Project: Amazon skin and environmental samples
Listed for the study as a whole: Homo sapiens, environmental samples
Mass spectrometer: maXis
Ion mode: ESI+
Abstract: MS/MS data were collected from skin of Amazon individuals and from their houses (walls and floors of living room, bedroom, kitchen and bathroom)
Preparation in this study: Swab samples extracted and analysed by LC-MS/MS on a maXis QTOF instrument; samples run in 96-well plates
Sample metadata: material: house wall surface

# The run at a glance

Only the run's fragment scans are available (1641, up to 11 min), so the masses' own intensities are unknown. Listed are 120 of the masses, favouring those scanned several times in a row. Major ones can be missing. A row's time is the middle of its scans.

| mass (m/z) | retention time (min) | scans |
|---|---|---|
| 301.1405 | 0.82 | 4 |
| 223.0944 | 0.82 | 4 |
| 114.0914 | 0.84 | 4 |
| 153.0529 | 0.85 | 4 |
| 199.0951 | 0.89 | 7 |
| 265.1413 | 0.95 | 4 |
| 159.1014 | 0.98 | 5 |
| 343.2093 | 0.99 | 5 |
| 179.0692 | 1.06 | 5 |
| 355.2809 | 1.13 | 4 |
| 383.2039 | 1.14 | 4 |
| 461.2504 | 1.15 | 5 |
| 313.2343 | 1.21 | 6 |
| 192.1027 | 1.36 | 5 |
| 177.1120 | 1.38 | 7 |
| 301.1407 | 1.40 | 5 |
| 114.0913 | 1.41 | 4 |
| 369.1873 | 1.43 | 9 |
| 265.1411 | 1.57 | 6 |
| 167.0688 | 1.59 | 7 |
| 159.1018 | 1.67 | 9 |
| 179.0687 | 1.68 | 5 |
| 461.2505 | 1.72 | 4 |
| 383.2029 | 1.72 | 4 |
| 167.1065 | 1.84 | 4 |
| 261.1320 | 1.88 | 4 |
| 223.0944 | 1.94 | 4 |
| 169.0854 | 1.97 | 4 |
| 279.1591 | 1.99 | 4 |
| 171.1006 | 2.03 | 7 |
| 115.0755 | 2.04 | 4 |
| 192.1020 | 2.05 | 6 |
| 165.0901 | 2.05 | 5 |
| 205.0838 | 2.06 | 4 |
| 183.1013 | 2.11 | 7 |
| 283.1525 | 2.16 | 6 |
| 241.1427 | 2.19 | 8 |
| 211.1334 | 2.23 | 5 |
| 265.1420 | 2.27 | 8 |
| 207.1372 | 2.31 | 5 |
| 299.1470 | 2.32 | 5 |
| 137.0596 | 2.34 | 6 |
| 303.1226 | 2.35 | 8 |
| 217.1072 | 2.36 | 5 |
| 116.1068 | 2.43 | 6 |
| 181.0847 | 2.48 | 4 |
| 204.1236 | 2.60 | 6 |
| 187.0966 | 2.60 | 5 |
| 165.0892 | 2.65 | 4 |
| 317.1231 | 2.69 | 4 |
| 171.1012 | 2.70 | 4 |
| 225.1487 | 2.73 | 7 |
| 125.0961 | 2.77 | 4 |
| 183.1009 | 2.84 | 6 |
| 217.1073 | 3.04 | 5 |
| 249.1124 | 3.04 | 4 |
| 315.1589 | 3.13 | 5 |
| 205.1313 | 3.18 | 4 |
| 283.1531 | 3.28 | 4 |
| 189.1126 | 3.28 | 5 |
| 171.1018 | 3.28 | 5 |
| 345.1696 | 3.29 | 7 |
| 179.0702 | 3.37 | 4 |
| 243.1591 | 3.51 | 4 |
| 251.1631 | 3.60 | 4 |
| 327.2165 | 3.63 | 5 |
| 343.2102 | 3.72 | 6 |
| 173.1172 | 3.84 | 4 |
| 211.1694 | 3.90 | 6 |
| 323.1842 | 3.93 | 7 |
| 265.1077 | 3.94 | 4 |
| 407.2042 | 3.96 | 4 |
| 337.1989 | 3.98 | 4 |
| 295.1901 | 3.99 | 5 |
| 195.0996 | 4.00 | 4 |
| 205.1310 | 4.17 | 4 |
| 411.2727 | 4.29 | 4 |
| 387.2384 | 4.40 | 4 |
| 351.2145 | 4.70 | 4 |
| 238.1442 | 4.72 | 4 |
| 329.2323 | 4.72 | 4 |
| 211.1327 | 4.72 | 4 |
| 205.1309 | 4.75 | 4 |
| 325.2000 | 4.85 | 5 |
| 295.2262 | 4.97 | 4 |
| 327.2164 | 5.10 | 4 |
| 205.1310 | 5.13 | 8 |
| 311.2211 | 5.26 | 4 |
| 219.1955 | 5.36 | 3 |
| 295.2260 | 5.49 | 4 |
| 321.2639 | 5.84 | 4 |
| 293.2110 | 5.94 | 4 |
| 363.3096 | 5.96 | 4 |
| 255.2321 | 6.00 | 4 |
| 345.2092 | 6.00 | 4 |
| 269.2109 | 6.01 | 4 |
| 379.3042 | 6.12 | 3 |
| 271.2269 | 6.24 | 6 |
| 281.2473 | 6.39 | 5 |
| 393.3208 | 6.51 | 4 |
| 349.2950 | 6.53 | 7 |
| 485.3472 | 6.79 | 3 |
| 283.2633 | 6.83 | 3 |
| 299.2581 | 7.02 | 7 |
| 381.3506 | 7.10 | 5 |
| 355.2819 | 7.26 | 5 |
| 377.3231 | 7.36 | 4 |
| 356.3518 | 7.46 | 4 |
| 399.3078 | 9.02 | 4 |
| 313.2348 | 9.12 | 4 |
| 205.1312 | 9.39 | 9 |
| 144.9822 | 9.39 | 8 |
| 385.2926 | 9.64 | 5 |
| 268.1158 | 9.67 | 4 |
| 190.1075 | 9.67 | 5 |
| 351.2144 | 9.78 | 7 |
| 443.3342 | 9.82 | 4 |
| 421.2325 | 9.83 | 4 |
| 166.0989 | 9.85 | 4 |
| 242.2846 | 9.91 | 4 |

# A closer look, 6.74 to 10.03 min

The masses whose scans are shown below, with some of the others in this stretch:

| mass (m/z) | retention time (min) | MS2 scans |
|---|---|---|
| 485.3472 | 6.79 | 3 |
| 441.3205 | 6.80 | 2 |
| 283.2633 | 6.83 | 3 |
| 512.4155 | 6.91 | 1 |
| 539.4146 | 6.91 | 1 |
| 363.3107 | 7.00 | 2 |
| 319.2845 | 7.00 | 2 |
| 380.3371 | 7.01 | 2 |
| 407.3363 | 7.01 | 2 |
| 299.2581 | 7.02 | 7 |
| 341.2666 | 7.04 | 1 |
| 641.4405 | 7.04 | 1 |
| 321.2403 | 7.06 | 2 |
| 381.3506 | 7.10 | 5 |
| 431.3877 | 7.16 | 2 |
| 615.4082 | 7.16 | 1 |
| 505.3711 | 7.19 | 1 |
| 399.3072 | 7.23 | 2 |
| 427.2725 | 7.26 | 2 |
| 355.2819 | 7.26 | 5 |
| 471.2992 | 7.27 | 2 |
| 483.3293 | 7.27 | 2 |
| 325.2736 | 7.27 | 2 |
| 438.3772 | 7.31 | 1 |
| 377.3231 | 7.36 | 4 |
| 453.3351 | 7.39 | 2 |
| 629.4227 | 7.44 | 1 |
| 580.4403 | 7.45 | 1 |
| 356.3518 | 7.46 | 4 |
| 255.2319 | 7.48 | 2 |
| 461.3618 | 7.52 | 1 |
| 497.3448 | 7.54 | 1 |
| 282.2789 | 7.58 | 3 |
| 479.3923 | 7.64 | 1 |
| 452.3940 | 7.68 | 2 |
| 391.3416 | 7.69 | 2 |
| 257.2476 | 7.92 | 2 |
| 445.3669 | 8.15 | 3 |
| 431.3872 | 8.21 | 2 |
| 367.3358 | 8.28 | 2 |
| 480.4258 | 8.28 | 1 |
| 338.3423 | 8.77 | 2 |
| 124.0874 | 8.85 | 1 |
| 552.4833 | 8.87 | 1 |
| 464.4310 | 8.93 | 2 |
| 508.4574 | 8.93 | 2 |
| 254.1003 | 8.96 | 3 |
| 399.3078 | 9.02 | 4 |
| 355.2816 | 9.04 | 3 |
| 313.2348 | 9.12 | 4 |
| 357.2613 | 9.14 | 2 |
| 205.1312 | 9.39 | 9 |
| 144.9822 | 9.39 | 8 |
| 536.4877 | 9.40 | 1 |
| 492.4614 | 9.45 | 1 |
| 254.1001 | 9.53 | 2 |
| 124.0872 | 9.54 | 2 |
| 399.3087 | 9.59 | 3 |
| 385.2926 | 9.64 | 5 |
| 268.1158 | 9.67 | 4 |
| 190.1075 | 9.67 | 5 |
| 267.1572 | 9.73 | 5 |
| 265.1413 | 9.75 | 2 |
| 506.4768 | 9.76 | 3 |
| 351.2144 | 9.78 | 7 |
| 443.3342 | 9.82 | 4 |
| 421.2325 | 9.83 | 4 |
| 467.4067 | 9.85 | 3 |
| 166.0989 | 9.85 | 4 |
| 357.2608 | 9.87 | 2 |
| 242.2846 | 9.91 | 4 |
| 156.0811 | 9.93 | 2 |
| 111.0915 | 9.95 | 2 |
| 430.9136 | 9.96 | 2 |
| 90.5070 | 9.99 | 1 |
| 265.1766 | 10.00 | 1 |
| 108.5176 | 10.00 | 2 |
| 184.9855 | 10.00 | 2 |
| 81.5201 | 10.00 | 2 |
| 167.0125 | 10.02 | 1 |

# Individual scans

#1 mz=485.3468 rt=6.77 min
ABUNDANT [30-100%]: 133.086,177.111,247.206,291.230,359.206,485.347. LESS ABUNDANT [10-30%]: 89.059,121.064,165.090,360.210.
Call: C27H49O7+; most likely C27H48O7 as [M+H]+. No structure assigned. Class: Benzene and substituted derivatives.
Ranked candidates for C27H48O7 [M+H]+:
  CCCCCCC(C)(C)c1ccc(OCCOCCOCCOCCOCCOCCO)cc1: 0.26
  CCCCCCCCCc1ccc(OCCOCCOCCOCCOCCOCCO)cc1: 0.05
  something else: 0.69
Annotated peaks:
  121.064 = C8H9O+
  165.090 = C10H13O2+
  247.206 = C17H27O+
  359.206 = C18H31O7+
  485.347 = C27H49O7+ (precursor)

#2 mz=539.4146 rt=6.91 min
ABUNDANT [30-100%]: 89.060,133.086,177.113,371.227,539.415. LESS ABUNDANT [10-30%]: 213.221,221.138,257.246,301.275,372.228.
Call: C28H59O9+; most likely C28H58O9 as [M+H]+. No structure assigned. Class: Organooxygen compounds.
Ranked candidates for C28H58O9 [M+H]+:
  Octaethylene glycol monododecyl ether, CCCCCCCCCCCCOCCOCCOCCOCCOCCOCCOCCOCCO: 0.50
  something else: 0.50
Annotated peaks:
  89.060 = C4H9O2+
  133.086 = C6H13O3+
  177.113 = C8H17O4+
  213.221 = C14H29O+
  221.138 = C10H21O5+
  257.246 = C16H33O2+
  301.275 = C18H37O3+
  371.227 = C16H35O9+
  539.415 = C28H59O9+ (precursor)

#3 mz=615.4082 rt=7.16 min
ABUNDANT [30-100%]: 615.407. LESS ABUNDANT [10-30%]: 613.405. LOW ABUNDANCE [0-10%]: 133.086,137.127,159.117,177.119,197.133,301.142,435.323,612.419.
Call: By mass alone: 159.117 C12H15+.

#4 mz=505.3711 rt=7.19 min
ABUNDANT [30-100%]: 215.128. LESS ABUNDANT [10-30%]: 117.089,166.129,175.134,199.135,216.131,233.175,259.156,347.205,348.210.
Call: No confident match or formula.

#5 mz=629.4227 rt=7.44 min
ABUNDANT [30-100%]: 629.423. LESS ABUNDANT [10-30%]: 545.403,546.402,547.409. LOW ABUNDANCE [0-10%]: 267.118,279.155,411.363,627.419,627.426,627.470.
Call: No confident match or formula.

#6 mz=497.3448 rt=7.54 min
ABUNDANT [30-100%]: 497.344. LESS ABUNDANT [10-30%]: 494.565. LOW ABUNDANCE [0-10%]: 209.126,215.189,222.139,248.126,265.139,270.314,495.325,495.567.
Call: Unassigned.

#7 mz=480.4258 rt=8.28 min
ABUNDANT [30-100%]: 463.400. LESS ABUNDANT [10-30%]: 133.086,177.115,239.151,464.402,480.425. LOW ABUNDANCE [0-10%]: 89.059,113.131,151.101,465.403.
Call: C26H58NO6+; most likely C26H54O6 as [M+NH4]+. No structure assigned. Class: Organooxygen compounds.
Ranked candidates for C26H54O6 [M+NH4]+:
  2-[2-[2-[2-(2-hexadecoxyethoxy)ethoxy]ethoxy]ethoxy]ethanol, CCCCCCCCCCCCCCCCOCCOCCOCCOCCOCCO: 0.46
  something else: 0.54
Annotated peaks:
  463.400 = C26H55O6+ (NH3 lost)
  480.425 = C26H58NO6+ (precursor)

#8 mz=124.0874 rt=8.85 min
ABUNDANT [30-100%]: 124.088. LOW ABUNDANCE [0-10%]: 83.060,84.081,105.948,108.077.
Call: Composition C6H10N3+; not identified further.
Annotated peaks:
  83.060 = C4H7N2+ (C2H3N lost)
  84.081 = C5H10N+ (CN2 lost)
  124.088 = C6H10N3+ (precursor)

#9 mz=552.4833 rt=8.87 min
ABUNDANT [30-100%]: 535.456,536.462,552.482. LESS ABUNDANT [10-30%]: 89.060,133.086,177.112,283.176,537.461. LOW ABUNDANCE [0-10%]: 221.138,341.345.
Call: C30H66NO7+; most likely C30H62O7 as [M+NH4]+. No structure assigned. Class: Organooxygen compounds.
Ranked candidates for C30H62O7 [M+NH4]+:
  CCCCCCCCCCCCCCCCCCOCCOCCOCCOCCOCCOCCO: 0.49
  something else: 0.51
Annotated peaks:
  283.176 = C12H27O7+
  535.456 = C30H63O7+ (NH3 lost)
  552.482 = C30H66NO7+ (precursor)

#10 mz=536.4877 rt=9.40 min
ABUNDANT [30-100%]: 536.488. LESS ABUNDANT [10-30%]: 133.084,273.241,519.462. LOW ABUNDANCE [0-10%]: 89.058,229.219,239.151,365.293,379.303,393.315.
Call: Losses from the precursor: NH3 to 519.462.

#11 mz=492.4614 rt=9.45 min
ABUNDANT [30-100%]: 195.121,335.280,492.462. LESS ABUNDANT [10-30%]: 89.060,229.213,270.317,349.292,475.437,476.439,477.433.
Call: By mass alone: 89.060 C4H9O2+.

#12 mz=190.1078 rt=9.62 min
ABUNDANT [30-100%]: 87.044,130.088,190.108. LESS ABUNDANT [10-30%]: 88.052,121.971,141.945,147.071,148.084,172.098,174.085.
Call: Composition C8H16NO4+; not identified further.

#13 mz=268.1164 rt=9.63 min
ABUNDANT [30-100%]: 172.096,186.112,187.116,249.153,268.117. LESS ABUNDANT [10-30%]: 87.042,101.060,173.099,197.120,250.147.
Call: Ion formula probably C11H19NNaO5+. This scan alone may not settle the call.

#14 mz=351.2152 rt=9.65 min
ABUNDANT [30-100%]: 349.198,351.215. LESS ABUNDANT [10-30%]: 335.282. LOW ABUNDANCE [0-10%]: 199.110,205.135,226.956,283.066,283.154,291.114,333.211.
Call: Ion formula probably C18H32NaO5+. This spectrum alone may not be enough to confirm it.

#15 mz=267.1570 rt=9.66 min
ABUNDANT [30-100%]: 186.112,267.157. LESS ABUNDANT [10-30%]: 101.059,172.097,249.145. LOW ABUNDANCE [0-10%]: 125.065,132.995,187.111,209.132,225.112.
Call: Losses from the precursor: H2O to 249.145.

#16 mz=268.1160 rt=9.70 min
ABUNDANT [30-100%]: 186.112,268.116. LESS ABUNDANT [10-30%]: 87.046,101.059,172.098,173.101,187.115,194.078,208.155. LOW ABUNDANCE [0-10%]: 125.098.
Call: Ion formula probably C11H19NNaO5+.
Ranked candidates for C11H19NO5 [M+Na]+:
  CC(=O)OCCCN(CCOC(C)=O)C(C)=O (in silico): 0.11
  CC(=O)OCCN1CCC(O)C1COC(C)=O: 0.04
  something else: 0.85
Annotated peaks:
  101.059 = C5H9O2+
  186.112 = C9H16NO3+ (C2H3NaO2 lost)
  194.078 = C8H13NNaO3+ (C3H6O2 lost)
  268.116 = C11H19NNaO5+ (precursor)

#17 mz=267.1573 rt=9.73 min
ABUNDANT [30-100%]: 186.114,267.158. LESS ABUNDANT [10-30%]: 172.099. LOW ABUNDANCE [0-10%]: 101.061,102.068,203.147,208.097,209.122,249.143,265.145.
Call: By mass alone: 101.061 C5H9O2+.

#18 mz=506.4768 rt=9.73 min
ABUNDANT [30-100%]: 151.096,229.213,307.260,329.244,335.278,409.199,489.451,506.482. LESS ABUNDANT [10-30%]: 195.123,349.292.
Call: Losses from the precursor: NH3 to 489.451.

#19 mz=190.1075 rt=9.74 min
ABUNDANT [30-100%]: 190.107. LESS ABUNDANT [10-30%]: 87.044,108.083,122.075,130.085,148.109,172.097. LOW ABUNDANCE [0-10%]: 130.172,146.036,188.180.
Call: Composition C8H16NO4+; not identified further.

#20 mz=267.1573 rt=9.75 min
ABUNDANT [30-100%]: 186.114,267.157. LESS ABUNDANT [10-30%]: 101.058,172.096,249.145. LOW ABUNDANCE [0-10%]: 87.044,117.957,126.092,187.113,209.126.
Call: By mass alone: 87.044 C4H7O2+.

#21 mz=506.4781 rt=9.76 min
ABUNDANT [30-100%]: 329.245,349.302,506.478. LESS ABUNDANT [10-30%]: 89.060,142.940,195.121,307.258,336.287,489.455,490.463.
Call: By mass alone: 89.060 C4H9O2+.

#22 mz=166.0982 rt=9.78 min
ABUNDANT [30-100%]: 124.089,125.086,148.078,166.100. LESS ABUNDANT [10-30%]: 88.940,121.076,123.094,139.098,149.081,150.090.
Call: Losses from the precursor: CH3NO to 121.076. By mass alone: 121.076 C7H9N2+.

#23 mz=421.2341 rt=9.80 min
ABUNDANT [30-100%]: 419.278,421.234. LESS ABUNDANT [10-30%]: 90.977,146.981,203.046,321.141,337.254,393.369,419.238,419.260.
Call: Ion formula probably C18H39NaO7P+. This scan alone may not settle the call.

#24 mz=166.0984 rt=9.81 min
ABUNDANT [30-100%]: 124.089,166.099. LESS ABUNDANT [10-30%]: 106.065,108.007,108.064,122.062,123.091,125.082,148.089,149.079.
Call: Ion formula probably C8H12N3O+. This scan alone may not settle the call.

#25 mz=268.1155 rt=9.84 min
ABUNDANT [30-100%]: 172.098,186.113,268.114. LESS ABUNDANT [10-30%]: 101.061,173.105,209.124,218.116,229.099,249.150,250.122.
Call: Ion formula probably C11H19NNaO5+. This scan alone may not settle the call.

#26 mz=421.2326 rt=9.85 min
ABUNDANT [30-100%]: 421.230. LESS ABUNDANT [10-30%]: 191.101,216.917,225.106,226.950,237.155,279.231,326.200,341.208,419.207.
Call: Ion formula probably C18H39NaO7P+.

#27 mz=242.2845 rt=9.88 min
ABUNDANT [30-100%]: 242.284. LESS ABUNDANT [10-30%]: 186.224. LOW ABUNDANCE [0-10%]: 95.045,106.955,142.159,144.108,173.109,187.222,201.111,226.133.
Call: Composition C16H36N+; not identified further.

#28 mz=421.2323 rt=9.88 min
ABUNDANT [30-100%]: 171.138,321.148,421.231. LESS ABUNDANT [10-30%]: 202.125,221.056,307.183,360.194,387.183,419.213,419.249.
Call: Ion formula probably C18H39NaO7P+. This scan alone may not settle the call.

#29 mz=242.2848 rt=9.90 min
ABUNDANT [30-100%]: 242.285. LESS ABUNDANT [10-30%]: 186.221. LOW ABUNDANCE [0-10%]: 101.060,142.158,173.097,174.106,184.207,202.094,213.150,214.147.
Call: Composition C16H36N+; not identified further.

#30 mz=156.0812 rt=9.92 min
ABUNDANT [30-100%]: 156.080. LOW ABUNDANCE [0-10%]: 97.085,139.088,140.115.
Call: Ion formula probably C11H10N+. This scan alone may not settle the call.

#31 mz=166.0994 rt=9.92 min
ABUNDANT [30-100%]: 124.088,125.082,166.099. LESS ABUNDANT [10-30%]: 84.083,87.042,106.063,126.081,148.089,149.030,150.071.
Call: Losses from the precursor: H2O to 148.089, C2H2O to 124.088.

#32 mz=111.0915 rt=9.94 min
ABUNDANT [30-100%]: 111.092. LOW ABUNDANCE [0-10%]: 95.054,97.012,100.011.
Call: Ion formula probably C6H11N2+.

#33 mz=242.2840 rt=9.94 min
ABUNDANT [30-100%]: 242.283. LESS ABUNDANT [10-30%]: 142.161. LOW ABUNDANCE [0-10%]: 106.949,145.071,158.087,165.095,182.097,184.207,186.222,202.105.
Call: Composition C16H36N+; not identified further.

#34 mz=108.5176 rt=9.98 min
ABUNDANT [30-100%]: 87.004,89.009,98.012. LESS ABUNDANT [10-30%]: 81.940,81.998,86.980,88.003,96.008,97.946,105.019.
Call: Unknown.

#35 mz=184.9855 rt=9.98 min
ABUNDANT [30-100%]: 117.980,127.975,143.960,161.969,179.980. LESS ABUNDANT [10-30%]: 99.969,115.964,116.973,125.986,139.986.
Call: Likely inorganic or metal-containing ion.

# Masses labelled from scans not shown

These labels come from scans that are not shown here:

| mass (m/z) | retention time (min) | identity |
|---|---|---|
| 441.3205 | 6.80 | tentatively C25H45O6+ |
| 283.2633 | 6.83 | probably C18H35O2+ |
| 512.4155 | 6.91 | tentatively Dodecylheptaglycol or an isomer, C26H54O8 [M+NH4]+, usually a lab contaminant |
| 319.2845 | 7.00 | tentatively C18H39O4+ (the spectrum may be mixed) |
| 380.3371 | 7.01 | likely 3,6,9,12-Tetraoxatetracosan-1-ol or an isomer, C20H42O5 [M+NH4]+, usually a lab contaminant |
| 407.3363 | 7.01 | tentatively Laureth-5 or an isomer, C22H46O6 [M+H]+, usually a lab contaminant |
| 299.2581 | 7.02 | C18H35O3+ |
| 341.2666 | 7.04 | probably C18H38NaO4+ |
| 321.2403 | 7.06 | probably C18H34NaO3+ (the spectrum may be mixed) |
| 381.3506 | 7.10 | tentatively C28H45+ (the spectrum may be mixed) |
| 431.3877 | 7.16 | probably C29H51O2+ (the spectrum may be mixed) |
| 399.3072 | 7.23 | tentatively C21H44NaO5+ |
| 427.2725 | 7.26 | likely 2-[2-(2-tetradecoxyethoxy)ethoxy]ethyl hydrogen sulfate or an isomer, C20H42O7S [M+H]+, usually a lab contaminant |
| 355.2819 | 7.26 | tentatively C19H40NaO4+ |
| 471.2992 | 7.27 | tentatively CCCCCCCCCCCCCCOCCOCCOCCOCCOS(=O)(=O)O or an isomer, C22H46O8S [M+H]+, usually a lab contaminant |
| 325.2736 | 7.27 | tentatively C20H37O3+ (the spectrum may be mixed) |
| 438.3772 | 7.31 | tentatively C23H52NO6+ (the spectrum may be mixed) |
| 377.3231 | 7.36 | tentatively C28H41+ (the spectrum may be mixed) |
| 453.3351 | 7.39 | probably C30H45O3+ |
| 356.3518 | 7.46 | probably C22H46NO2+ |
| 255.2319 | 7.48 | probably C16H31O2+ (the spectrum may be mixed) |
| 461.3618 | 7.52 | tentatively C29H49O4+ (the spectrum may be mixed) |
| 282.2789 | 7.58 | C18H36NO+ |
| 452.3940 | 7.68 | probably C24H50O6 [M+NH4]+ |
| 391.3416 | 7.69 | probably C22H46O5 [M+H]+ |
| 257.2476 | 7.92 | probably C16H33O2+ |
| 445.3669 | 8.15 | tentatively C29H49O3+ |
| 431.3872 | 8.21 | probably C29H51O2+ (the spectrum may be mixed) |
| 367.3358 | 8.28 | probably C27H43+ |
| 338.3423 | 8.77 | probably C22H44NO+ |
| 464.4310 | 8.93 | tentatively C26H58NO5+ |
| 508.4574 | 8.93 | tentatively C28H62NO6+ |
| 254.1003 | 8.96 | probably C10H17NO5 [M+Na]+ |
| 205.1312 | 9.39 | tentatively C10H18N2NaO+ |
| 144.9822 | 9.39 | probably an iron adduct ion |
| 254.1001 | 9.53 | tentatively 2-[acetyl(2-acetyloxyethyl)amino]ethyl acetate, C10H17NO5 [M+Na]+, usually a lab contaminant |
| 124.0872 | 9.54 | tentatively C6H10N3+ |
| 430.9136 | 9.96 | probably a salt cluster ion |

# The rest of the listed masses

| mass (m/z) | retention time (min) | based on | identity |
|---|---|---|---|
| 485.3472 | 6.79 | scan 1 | probably C27H48O7 [M+H]+ |
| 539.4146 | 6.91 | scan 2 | probably C28H58O9 [M+H]+ |
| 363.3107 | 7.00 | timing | probably [M+H]+ of the molecule that gives 380.3371 (likely 3,6,9,12-Tetraoxatetracosan-1-ol or an isomer), usually a lab contaminant |
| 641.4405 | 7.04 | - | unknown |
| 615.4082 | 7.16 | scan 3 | unknown |
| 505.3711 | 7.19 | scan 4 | unknown |
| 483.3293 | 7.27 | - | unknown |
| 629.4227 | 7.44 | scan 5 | unknown |
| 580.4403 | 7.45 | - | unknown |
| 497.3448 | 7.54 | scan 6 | unknown |
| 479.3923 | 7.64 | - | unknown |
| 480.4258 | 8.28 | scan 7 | probably C26H54O6 [M+NH4]+ |
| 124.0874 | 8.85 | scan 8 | C6H10N3+ |
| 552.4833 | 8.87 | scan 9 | probably C30H62O7 [M+NH4]+ |
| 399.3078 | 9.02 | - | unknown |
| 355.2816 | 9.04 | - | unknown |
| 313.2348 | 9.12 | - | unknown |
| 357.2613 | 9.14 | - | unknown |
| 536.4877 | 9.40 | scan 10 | unknown |
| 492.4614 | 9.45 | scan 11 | unknown |
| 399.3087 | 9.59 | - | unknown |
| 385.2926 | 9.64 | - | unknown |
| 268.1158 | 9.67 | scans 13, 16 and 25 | tentatively C11H19NNaO5+ |
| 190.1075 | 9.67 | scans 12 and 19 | probably C8H16NO4+ |
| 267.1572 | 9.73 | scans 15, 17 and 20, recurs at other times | unknown (perhaps background, or a peak's tail) |
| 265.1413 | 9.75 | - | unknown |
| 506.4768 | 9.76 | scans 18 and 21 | unknown |
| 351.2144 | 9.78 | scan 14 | tentatively C18H32NaO5+ |
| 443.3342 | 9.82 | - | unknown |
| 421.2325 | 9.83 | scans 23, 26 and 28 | tentatively C18H39NaO7P+ |
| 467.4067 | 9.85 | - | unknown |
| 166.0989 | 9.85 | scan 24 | tentatively C8H12N3O+ |
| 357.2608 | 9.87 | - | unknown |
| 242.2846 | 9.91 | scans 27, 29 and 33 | probably C16H36N+ |
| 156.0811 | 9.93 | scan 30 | tentatively C11H10N+ |
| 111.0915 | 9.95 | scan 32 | tentatively C6H11N2+ |
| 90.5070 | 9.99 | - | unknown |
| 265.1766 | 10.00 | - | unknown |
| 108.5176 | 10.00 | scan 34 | unknown |
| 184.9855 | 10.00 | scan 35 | probably an inorganic or metal-containing ion |
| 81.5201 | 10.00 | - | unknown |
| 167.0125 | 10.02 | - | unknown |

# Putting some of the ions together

- At 7.01 min, 2 masses probably come from one molecule, likely 3,6,9,12-Tetraoxatetracosan-1-ol or an isomer (C20H42O5), usually a lab contaminant: 380.3371 [M+NH4]+ and 363.3107 [M+H]+.